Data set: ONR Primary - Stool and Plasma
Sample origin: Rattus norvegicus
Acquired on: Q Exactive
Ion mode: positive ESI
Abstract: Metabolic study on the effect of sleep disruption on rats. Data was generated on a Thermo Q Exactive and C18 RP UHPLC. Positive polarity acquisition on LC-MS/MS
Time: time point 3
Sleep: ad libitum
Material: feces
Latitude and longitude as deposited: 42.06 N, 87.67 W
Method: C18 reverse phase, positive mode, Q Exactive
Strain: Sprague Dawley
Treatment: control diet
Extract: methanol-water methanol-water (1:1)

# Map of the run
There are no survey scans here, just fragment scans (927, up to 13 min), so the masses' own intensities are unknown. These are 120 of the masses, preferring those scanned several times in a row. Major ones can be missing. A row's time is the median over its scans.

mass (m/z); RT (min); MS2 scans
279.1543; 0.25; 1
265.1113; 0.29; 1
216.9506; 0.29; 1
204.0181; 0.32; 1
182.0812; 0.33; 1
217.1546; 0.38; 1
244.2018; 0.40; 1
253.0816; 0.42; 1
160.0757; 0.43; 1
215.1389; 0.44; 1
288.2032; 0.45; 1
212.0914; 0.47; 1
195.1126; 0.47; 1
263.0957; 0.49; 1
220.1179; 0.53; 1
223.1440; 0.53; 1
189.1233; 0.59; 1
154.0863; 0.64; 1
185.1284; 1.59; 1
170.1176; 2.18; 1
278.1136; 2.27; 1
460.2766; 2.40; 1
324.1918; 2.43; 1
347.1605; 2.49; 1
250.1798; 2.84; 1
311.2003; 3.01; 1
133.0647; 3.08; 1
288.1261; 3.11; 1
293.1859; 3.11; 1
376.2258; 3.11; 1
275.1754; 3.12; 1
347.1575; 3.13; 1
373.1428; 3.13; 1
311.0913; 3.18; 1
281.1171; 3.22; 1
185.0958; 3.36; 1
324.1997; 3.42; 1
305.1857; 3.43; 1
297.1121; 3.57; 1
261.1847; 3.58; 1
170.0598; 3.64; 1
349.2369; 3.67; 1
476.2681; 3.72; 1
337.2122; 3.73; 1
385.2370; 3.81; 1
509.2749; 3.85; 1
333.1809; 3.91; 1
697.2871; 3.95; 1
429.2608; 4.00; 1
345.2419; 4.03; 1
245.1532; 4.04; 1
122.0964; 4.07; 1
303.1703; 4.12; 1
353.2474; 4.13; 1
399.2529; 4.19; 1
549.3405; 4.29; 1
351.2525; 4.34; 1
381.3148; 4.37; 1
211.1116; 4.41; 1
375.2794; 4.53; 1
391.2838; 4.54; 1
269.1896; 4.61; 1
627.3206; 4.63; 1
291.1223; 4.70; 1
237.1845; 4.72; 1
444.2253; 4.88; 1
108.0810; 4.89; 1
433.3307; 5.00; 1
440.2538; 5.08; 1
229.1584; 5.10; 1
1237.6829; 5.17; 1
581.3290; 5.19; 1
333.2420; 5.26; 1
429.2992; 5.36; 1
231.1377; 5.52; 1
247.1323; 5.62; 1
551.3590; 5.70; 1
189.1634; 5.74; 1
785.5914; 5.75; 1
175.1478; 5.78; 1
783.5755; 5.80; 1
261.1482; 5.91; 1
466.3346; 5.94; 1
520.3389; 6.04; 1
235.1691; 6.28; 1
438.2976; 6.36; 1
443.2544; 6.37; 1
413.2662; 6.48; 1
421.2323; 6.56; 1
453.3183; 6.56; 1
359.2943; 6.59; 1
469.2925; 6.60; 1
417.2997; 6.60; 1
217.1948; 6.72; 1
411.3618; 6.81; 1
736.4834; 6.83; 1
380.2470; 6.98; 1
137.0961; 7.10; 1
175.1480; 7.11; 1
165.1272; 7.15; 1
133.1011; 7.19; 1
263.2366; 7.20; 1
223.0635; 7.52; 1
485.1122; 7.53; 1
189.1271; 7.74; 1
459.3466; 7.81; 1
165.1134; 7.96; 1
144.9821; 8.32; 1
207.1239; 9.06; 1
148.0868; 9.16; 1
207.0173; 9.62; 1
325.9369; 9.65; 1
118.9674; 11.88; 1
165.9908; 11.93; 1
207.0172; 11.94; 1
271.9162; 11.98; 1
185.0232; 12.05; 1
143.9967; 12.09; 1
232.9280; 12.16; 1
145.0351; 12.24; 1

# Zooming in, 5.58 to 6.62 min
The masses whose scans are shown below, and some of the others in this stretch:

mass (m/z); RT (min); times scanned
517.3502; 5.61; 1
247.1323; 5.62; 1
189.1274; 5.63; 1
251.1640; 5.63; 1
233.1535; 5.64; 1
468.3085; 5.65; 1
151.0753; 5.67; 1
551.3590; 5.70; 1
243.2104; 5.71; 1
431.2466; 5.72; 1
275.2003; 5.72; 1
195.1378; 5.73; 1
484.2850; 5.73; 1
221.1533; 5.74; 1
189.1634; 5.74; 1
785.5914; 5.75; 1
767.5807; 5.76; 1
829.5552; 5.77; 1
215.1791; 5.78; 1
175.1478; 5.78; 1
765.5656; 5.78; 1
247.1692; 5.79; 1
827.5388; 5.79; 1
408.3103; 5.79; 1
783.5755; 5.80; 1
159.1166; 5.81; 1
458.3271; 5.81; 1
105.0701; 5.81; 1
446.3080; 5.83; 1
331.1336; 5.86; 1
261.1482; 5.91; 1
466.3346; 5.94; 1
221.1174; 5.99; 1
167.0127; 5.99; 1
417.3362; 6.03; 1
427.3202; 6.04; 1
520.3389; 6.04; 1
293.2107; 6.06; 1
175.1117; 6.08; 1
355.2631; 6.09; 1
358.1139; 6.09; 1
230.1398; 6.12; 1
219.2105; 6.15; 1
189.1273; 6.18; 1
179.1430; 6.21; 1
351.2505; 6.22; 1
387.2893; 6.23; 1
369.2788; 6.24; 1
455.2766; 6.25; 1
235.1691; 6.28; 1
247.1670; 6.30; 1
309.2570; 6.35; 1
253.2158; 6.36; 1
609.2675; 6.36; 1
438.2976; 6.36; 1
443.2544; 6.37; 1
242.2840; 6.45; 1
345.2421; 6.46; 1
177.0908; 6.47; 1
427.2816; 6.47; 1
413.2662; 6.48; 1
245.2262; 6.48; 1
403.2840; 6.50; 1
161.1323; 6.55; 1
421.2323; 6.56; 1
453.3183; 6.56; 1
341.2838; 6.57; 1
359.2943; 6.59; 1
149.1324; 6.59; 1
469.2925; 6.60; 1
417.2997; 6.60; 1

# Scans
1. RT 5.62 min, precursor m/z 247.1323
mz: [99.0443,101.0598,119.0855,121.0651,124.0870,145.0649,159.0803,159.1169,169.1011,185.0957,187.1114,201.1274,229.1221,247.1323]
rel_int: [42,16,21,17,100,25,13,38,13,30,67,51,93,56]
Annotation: Composition C15H19O3+; not identified further. (p = 1.00).
Peak formulas, by exact mass: 247.1323 = precursor; 229.1221 = C15H17O2+; 201.1274 = C14H17O+; 187.1114 = C13H15O+; 185.0957 = C13H13O+; 169.1011 = C13H13+; 159.1169 = C12H15+; 159.0803 = C11H11O+; 145.0649 = C10H9O+; 121.0651 = C8H9O+; 119.0855 = C9H11+; 101.0598 = C5H9O2+; 99.0443 = C5H7O2+

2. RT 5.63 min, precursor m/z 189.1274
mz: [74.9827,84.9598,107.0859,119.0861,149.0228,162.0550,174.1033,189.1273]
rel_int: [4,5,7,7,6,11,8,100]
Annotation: Ion formula probably C13H17O+. A better scan would help confirm this.

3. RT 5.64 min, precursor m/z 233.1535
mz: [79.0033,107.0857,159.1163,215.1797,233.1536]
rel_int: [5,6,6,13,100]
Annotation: Composition C15H21O2+; not identified further.

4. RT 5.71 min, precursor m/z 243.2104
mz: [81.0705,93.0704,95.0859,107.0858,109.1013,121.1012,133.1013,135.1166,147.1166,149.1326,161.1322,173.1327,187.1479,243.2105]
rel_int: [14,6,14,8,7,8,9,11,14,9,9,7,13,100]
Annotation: Composition C18H27+; not identified further. (p = 1.00).
Peak formulas, by exact mass: 243.2105 = precursor; 187.1479 = C14H19+; 173.1327 = C13H17+; 161.1322 = C12H17+; 149.1326 = C11H17+; 147.1166 = C11H15+; 135.1166 = C10H15+; 133.1013 = C10H13+; 121.1012 = C9H13+; 109.1013 = C8H13+; 107.0858 = C8H11+; 95.0859 = C7H11+; 93.0704 = C7H9+; 81.0705 = C6H9+

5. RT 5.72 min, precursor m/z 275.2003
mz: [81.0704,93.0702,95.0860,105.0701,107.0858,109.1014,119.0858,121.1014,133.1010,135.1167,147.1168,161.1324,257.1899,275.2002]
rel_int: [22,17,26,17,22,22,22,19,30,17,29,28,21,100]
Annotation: Composition C18H27O2+; not identified further. (p = 1.00). Likely class: Fatty Acyls.
Peak formulas, by exact mass: 275.2002 = precursor; 257.1899 = C18H25O+; 161.1324 = C12H17+; 147.1168 = C11H15+; 135.1167 = C10H15+; 133.1010 = C10H13+; 121.1014 = C9H13+; 119.0858 = C9H11+; 109.1014 = C8H13+; 107.0858 = C8H11+; 105.0701 = C8H9+; 95.0860 = C7H11+; 93.0702 = C7H9+; 81.0704 = C6H9+

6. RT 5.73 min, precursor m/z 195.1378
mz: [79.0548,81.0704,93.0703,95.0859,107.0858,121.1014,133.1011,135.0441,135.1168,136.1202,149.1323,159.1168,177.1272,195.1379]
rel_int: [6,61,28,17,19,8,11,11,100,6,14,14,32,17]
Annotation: Composition C12H19O2+; not identified further. (p = 1.00). Likely class: Lactones.
Peak formulas, by exact mass: 195.1379 = precursor; 177.1272 = C12H17O+; 159.1168 = C12H15+; 149.1323 = C11H17+; 135.1168 = C10H15+; 133.1011 = C10H13+; 121.1014 = C9H13+; 107.0858 = C8H11+; 95.0859 = C7H11+; 93.0703 = C7H9+; 81.0704 = C6H9+; 79.0548 = C6H7+

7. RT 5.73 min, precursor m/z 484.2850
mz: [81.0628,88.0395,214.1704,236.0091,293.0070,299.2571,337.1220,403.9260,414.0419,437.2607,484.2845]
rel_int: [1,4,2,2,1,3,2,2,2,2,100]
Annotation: Ion formula probably C27H43NNaO3S+. This ion alone may not settle the call.

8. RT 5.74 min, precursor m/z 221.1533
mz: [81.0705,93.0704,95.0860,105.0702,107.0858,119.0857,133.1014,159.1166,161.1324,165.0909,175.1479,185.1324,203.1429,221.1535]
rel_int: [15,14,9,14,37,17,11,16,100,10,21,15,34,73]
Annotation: Composition C14H21O2+; not identified further. (p = 1.00).
Peak formulas, by exact mass: 221.1535 = precursor; 203.1429 = C14H19O+; 185.1324 = C14H17+; 175.1479 = C13H19+; 165.0909 = C10H13O2+; 161.1324 = C12H17+; 159.1166 = C12H15+; 133.1014 = C10H13+; 119.0857 = C9H11+; 107.0858 = C8H11+; 105.0702 = C8H9+; 95.0860 = C7H11+; 93.0704 = C7H9+; 81.0705 = C6H9+

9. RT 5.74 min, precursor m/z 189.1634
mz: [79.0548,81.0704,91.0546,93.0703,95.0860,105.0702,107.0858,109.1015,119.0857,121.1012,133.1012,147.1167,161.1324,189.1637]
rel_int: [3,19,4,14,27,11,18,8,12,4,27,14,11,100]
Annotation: Composition C14H21+; not identified further. (p = 1.00).
Peak formulas, by exact mass: 189.1637 = precursor; 161.1324 = C12H17+; 147.1167 = C11H15+; 133.1012 = C10H13+; 121.1012 = C9H13+; 119.0857 = C9H11+; 109.1015 = C8H13+; 107.0858 = C8H11+; 105.0702 = C8H9+; 95.0860 = C7H11+; 93.0703 = C7H9+; 91.0546 = C7H7+; 81.0704 = C6H9+; 79.0548 = C6H7+

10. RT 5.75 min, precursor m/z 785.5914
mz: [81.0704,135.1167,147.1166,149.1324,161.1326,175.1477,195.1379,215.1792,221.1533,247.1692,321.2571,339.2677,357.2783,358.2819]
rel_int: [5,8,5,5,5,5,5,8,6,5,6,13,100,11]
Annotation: Composition C48H81O8+; not identified further. (p = 1.00). Likely class: Steroids and steroid derivatives.
Peak formulas, by exact mass: 357.2783 = C24H37O2+; 339.2677 = C24H35O+; 321.2571 = C24H33+; 247.1692 = C16H23O2+; 221.1533 = C14H21O2+; 215.1792 = C16H23+; 195.1379 = C12H19O2+; 175.1477 = C13H19+; 161.1326 = C12H17+; 149.1324 = C11H17+; 147.1166 = C11H15+; 135.1167 = C10H15+; 81.0704 = C6H9+

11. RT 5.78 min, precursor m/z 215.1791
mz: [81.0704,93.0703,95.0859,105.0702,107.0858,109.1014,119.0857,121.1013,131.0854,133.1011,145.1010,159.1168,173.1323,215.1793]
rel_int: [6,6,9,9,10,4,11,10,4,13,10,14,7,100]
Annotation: Composition C16H23+; not identified further. (p = 1.00).
Peak formulas, by exact mass: 215.1793 = precursor; 173.1323 = C13H17+; 159.1168 = C12H15+; 145.1010 = C11H13+; 133.1011 = C10H13+; 131.0854 = C10H11+; 121.1013 = C9H13+; 119.0857 = C9H11+; 109.1014 = C8H13+; 107.0858 = C8H11+; 105.0702 = C8H9+; 95.0859 = C7H11+; 93.0703 = C7H9+; 81.0704 = C6H9+

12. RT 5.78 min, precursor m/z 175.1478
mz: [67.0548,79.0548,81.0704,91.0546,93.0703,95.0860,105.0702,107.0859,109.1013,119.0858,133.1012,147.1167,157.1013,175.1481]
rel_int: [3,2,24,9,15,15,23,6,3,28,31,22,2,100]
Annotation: Composition C13H19+; not identified further. (p = 1.00).
Peak formulas, by exact mass: 175.1481 = precursor; 147.1167 = C11H15+; 133.1012 = C10H13+; 119.0858 = C9H11+; 109.1013 = C8H13+; 107.0859 = C8H11+; 105.0702 = C8H9+; 95.0860 = C7H11+; 93.0703 = C7H9+; 91.0546 = C7H7+; 81.0704 = C6H9+; 79.0548 = C6H7+; 67.0548 = C5H7+

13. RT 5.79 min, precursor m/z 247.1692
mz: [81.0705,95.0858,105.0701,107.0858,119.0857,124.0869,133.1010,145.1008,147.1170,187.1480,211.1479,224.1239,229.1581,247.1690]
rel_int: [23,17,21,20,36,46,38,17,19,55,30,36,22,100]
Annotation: Composition C16H23O2+; not identified further. Possibly formed in the source. (p = 1.00).
Peak formulas, by exact mass: 247.1690 = precursor; 229.1581 = C16H21O+; 211.1479 = C16H19+; 187.1480 = C14H19+; 147.1170 = C11H15+; 145.1008 = C11H13+; 133.1010 = C10H13+; 119.0857 = C9H11+; 107.0858 = C8H11+; 105.0701 = C8H9+; 95.0858 = C7H11+; 81.0705 = C6H9+

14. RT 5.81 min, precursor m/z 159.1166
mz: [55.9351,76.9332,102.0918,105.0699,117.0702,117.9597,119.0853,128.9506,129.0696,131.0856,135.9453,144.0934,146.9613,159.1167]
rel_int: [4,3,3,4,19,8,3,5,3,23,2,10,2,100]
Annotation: Composition C12H15+; not identified further. Possibly formed in the source. (p = 1.00).
Peak formulas, by exact mass: 159.1167 = precursor; 144.0934 = C11H12+•; 131.0856 = C10H11+; 129.0696 = C10H9+; 119.0853 = C9H11+; 117.0702 = C9H9+; 105.0699 = C8H9+

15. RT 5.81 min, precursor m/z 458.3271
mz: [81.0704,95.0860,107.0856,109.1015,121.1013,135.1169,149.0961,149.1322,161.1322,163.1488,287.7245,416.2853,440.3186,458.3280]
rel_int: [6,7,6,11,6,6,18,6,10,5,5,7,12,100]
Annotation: Ion formula probably C28H44NO4+. (p = 0.75).
Peak formulas, by exact mass: 458.3280 = precursor; 163.1488 = C12H19+; 161.1322 = C12H17+; 149.1322 = C11H17+; 149.0961 = C10H13O+; 135.1169 = C10H15+; 121.1013 = C9H13+; 109.1015 = C8H13+; 107.0856 = C8H11+; 95.0860 = C7H11+; 81.0704 = C6H9+

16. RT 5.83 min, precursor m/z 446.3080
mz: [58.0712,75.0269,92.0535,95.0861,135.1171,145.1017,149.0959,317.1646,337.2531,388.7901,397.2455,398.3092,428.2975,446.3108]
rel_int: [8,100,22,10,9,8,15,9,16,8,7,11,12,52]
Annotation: Ion formula probably C27H44NO2S+. (p = 0.51).
Structure candidates for C27H45NO3S [M+H-H2O]+, most likely first: 13% CSCCNC(=O)CCC(C)C1CCC2C3C(O)CC4CC(=O)CCC4(C)C3CCC12C (in silico); 87% other
Peak formulas, by exact mass: 446.3108 = precursor; 428.2975 = C27H42NOS+; 337.2531 = C24H33O+; 149.0959 = C10H13O+; 145.1017 = C11H13+; 135.1171 = C10H15+; 95.0861 = C7H11+; 92.0535 = C3H10NS+; 75.0269 = C3H7S+

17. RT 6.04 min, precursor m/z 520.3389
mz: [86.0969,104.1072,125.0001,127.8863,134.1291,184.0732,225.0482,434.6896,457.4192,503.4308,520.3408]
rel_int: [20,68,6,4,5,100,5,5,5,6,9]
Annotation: lysophosphatidylcholine; LPC 18:2; C26H50NO7P; [M+H]+.
Peak formulas, by exact mass: 520.3408 = precursor; 184.0732 = C5H15NO4P+; 125.0001 = C2H6O4P+; 104.1072 = C5H14NO+; 86.0969 = C5H12N+

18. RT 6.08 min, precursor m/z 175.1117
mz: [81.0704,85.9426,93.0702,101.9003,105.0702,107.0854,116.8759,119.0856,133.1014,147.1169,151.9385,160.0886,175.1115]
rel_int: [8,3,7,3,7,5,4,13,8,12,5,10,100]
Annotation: Composition C12H15O+; not identified further. (p = 0.99).
Peak formulas, by exact mass: 175.1115 = precursor; 160.0886 = C11H12O+•; 147.1169 = C11H15+; 133.1014 = C10H13+; 119.0856 = C9H11+; 107.0854 = C8H11+; 105.0702 = C8H9+; 93.0702 = C7H9+; 81.0704 = C6H9+

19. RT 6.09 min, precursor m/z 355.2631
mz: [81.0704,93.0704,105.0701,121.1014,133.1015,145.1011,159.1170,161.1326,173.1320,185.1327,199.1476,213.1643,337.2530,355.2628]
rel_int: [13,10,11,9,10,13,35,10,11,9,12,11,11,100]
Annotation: Composition C24H35O2+; not identified further. (p = 1.00). Likely class: Steroids and steroid derivatives.
Peak formulas, by exact mass: 355.2628 = precursor; 337.2530 = C24H33O+; 213.1643 = C16H21+; 199.1476 = C15H19+; 185.1327 = C14H17+; 173.1320 = C13H17+; 161.1326 = C12H17+; 159.1170 = C12H15+; 145.1011 = C11H13+; 133.1015 = C10H13+; 121.1014 = C9H13+; 105.0701 = C8H9+; 93.0704 = C7H9+; 81.0704 = C6H9+

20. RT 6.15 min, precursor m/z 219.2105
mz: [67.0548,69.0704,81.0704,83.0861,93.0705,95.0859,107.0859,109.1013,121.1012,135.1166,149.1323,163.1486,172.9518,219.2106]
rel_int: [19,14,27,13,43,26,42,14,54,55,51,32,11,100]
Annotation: Composition C16H27+; not identified further. (p = 1.00).
Peak formulas, by exact mass: 219.2106 = precursor; 163.1486 = C12H19+; 149.1323 = C11H17+; 135.1166 = C10H15+; 121.1012 = C9H13+; 109.1013 = C8H13+; 107.0859 = C8H11+; 95.0859 = C7H11+; 93.0705 = C7H9+; 83.0861 = C6H11+; 81.0704 = C6H9+; 69.0704 = C5H9+; 67.0548 = C5H7+

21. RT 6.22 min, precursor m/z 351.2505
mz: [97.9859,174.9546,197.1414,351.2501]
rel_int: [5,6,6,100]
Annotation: Composition C19H36NaO4+; not identified further. This ion alone may not settle the call.

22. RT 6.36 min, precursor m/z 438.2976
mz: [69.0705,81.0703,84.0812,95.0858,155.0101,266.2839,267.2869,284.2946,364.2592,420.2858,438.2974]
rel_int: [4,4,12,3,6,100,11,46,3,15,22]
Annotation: [M+H]+ of LPE O-16:1, C21H44NO6P; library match, given at the level the spectrum supports. Double-bond position and branching are not determined. Class: ether lysophosphatidylethanolamine.
Peak formulas, by exact mass: 438.2974 = precursor; 284.2946 = C18H38NO+; 266.2839 = C18H36N+; 155.0101 = C3H8O5P+; 95.0858 = C7H11+; 84.0812 = C5H10N+; 81.0703 = C6H9+

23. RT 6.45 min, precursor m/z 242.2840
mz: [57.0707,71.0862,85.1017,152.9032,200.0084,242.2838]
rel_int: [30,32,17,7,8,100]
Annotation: Composition C16H36N+; not identified further. (p = 1.00). Likely class: Organonitrogen compounds.
Peak formulas, by exact mass: 242.2838 = precursor; 85.1017 = C6H13+; 71.0862 = C5H11+; 57.0707 = C4H9+

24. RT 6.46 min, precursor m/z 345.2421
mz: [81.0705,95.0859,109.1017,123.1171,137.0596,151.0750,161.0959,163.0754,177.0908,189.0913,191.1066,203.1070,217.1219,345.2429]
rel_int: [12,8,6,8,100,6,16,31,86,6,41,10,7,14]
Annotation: Composition C22H33O3+; not identified further. (p = 1.00).
Peak formulas, by exact mass: 345.2429 = precursor; 217.1219 = C14H17O2+; 203.1070 = C13H15O2+; 191.1066 = C12H15O2+; 189.0913 = C12H13O2+; 177.0908 = C11H13O2+; 163.0754 = C10H11O2+; 161.0959 = C11H13O+; 151.0750 = C9H11O2+; 137.0596 = C8H9O2+; 123.1171 = C9H15+; 109.1017 = C8H13+; 95.0859 = C7H11+; 81.0705 = C6H9+

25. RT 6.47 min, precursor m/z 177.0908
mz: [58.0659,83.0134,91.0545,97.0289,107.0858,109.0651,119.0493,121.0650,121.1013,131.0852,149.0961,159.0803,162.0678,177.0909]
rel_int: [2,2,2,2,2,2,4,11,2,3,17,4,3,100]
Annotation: Composition C11H13O2+; not identified further. (p = 1.00).
Peak formulas, by exact mass: 177.0909 = precursor; 162.0678 = C10H10O2+•; 159.0803 = C11H11O+; 149.0961 = C10H13O+; 131.0852 = C10H11+; 121.1013 = C9H13+; 121.0650 = C8H9O+; 119.0493 = C8H7O+; 109.0651 = C7H9O+; 107.0858 = C8H11+; 97.0289 = C5H5O2+; 91.0545 = C7H7+; 83.0134 = C4H3O2+

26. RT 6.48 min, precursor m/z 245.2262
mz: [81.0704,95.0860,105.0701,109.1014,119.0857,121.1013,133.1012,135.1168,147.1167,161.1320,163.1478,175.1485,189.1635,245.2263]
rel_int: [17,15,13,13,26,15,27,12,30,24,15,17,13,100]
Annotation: Composition C18H29+; not identified further. (p = 1.00).
Peak formulas, by exact mass: 245.2263 = precursor; 189.1635 = C14H21+; 175.1485 = C13H19+; 163.1478 = C12H19+; 161.1320 = C12H17+; 147.1167 = C11H15+; 135.1168 = C10H15+; 133.1012 = C10H13+; 121.1013 = C9H13+; 119.0857 = C9H11+; 109.1014 = C8H13+; 105.0701 = C8H9+; 95.0860 = C7H11+; 81.0704 = C6H9+

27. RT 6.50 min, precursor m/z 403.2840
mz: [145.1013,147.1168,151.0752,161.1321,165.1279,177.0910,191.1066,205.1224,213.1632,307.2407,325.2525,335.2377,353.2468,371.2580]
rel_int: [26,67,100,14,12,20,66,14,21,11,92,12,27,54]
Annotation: Composition C25H39O4+; not identified further. (p = 0.99).
Peak formulas, by exact mass: 371.2580 = C24H35O3+; 353.2468 = C24H33O2+; 335.2377 = C24H31O+; 325.2525 = C23H33O+; 213.1632 = C16H21+; 205.1224 = C13H17O2+; 191.1066 = C12H15O2+; 177.0910 = C11H13O2+; 165.1279 = C11H17O+; 161.1321 = C12H17+; 151.0752 = C9H11O2+; 147.1168 = C11H15+; 145.1013 = C11H13+

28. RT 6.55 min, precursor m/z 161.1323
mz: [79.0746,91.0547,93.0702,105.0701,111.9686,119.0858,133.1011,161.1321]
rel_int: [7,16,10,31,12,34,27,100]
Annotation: Composition C12H17+; not identified further. (p = 1.00).
Peak formulas, by exact mass: 161.1321 = precursor; 133.1011 = C10H13+; 119.0858 = C9H11+; 105.0701 = C8H9+; 93.0702 = C7H9+; 91.0547 = C7H7+

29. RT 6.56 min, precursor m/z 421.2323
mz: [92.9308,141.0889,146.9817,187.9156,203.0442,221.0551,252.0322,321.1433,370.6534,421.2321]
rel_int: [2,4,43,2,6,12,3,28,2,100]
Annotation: Ion C18H39NaO7P+, likely [M+Na]+ of C18H39O7P; structure open. (p = 1.00). Likely class: Organic phosphoric acids and derivatives.
Structure candidates for C18H39O7P [M+Na]+, most likely first: 17% Tri(butoxyethyl)phosphate, CCCCOCCOP(=O)(OCCOCCCC)OCCOCCCC; 83% other
Peak formulas, by exact mass: 421.2321 = precursor; 321.1433 = C12H27NaO6P+; 221.0551 = C6H15NaO5P+; 203.0442 = C6H13NaO4P+; 146.9817 = C2H5NaO4P+; 141.0889 = C6H14NaO2+

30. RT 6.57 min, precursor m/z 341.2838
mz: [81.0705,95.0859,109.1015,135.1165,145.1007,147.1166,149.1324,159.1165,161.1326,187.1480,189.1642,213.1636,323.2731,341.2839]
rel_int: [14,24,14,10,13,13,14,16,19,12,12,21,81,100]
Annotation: Composition C24H37O+; not identified further. (p = 1.00). Likely class: Steroids and steroid derivatives.
Structure candidates, most likely first: 4% CC(CCC=O)C1CCC2C3CCC4CC(O)CCC4(C)C3=CCC12C as [M+H-H2O]+; 3% CC(=O)CCCC1CCC2C3CC=C4CC(O)CCC4(C)C3CCC12C as [M+H-H2O]+; 3% Lithocholic acid, CC(CCC(=O)O)C1CCC2C3CCC4CC(O)CCC4(C)C3CCC12C as [M+H-2H2O]+; 90% other
Peak formulas, by exact mass: 341.2839 = precursor; 323.2731 = C24H35+; 213.1636 = C16H21+; 189.1642 = C14H21+; 187.1480 = C14H19+; 161.1326 = C12H17+; 159.1165 = C12H15+; 149.1324 = C11H17+; 147.1166 = C11H15+; 145.1007 = C11H13+; 135.1165 = C10H15+; 109.1015 = C8H13+; 95.0859 = C7H11+; 81.0705 = C6H9+

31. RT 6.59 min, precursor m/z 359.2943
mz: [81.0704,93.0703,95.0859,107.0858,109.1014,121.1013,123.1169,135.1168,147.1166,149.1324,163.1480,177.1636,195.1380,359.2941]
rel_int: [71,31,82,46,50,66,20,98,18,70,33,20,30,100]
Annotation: Putatively Lithocholic acid (C24H40O3, [M+H-H2O]+): CC(CCC(=O)O)C1CCC2C3CCC4CC(O)CCC4(C)C3CCC12C. (Lipids and lipid-like molecules / Steroids and steroid derivatives).
Peak formulas, by exact mass: 359.2941 = precursor; 195.1380 = C12H19O2+; 177.1636 = C13H21+; 163.1480 = C12H19+; 149.1324 = C11H17+; 147.1166 = C11H15+; 135.1168 = C10H15+; 123.1169 = C9H15+; 121.1013 = C9H13+; 109.1014 = C8H13+; 107.0858 = C8H11+; 95.0859 = C7H11+; 93.0703 = C7H9+; 81.0704 = C6H9+

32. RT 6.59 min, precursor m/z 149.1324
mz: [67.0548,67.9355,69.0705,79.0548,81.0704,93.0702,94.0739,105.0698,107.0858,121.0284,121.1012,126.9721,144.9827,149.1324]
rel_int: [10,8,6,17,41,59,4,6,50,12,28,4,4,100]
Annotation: Composition C11H17+; not identified further. (p = 1.00).
Peak formulas, by exact mass: 149.1324 = precursor; 121.1012 = C9H13+; 107.0858 = C8H11+; 105.0698 = C8H9+; 93.0702 = C7H9+; 81.0704 = C6H9+; 79.0548 = C6H7+; 69.0705 = C5H9+; 67.0548 = C5H7+

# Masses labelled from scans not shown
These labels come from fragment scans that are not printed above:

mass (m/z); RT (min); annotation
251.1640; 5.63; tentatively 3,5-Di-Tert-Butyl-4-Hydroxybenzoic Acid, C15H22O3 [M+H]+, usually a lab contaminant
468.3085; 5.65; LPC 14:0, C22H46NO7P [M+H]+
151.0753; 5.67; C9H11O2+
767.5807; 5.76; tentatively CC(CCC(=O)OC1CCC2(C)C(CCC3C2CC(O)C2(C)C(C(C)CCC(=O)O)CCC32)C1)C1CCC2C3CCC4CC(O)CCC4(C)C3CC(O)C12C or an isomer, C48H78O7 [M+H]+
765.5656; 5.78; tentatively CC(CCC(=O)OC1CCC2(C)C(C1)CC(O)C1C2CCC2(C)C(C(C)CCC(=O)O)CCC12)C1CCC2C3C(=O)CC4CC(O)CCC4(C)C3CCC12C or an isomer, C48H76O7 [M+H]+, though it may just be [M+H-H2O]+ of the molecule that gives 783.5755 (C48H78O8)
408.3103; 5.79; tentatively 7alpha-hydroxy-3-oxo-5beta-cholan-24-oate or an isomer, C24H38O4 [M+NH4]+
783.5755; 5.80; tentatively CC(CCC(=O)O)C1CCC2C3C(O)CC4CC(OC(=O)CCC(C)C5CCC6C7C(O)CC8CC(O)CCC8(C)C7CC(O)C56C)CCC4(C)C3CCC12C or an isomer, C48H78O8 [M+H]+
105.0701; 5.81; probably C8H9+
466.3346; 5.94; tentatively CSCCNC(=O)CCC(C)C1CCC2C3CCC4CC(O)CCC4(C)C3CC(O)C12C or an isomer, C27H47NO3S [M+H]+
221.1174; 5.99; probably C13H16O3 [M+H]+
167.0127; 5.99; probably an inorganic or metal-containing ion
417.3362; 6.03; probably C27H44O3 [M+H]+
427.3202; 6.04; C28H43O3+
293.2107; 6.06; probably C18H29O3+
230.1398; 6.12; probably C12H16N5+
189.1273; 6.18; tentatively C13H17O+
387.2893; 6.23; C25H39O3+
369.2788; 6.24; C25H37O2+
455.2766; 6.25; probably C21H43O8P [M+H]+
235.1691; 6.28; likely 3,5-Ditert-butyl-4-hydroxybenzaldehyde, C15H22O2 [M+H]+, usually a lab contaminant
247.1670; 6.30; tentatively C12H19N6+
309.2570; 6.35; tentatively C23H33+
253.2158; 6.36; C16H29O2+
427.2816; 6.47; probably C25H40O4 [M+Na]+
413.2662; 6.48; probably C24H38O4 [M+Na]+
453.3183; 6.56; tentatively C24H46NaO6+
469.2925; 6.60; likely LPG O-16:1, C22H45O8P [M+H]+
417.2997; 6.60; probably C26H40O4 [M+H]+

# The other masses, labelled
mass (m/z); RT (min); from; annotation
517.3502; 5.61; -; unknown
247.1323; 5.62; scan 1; C15H19O3+
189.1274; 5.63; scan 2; tentatively C13H17O+
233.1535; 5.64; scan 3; probably C15H21O2+
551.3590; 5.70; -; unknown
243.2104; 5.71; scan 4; C18H27+
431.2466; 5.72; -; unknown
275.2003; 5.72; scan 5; C18H27O2+
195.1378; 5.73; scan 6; C12H19O2+
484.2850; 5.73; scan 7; tentatively C27H43NNaO3S+
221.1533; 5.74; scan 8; C14H21O2+
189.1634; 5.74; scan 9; C14H21+
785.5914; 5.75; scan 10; C48H81O8+
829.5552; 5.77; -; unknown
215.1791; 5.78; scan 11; C16H23+
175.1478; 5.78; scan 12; C13H19+
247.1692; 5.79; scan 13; C16H23O2+
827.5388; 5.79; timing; probably [M+2Na-H]+ of the molecule that gives 783.5755 (C48H78O8)
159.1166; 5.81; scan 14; C12H15+
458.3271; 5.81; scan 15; tentatively C28H44NO4+
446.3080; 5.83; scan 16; tentatively C27H44NO2S+
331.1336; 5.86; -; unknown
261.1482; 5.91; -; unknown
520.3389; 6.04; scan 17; LPC 18:2, C26H50NO7P [M+H]+
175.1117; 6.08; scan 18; C12H15O+
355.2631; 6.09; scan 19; C24H35O2+
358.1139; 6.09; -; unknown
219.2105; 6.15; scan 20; C16H27+
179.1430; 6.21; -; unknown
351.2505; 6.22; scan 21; probably C19H36NaO4+
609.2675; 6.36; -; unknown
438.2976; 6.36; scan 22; putatively LPE O-16:1, C21H44NO6P [M+H]+
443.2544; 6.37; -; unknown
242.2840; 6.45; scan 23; C16H36N+
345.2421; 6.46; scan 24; C22H33O3+
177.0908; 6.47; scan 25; C11H13O2+
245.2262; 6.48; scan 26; C18H29+
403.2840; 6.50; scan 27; C25H39O4+
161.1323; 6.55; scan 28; C12H17+
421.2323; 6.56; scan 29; probably C18H39O7P [M+Na]+
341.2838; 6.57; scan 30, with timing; probably [M+H-2H2O]+ of the molecule that gives 359.2943 (putatively Lithocholic acid)
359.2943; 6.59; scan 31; putatively Lithocholic acid, C24H40O3 [M+H-H2O]+
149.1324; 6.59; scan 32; C11H17+

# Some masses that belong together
- At 5.80 min, 2 masses probably come from one molecule, tentatively CC(CCC(=O)O)C1CCC2C3C(O)CC4CC(OC(=O)CCC(C)C5CCC6C7C(O)CC8CC(O)CCC8(C)C7CC(O)C56C)CCC4(C)C3CCC12C or an isomer (C48H78O8): 783.5755 [M+H]+ and 827.5388 [M+2Na-H]+.
- At 6.59 min, 2 masses probably come from one molecule, putatively Lithocholic acid (C24H40O3): 359.2943 [M+H-H2O]+ and 341.2838 [M+H-2H2O]+.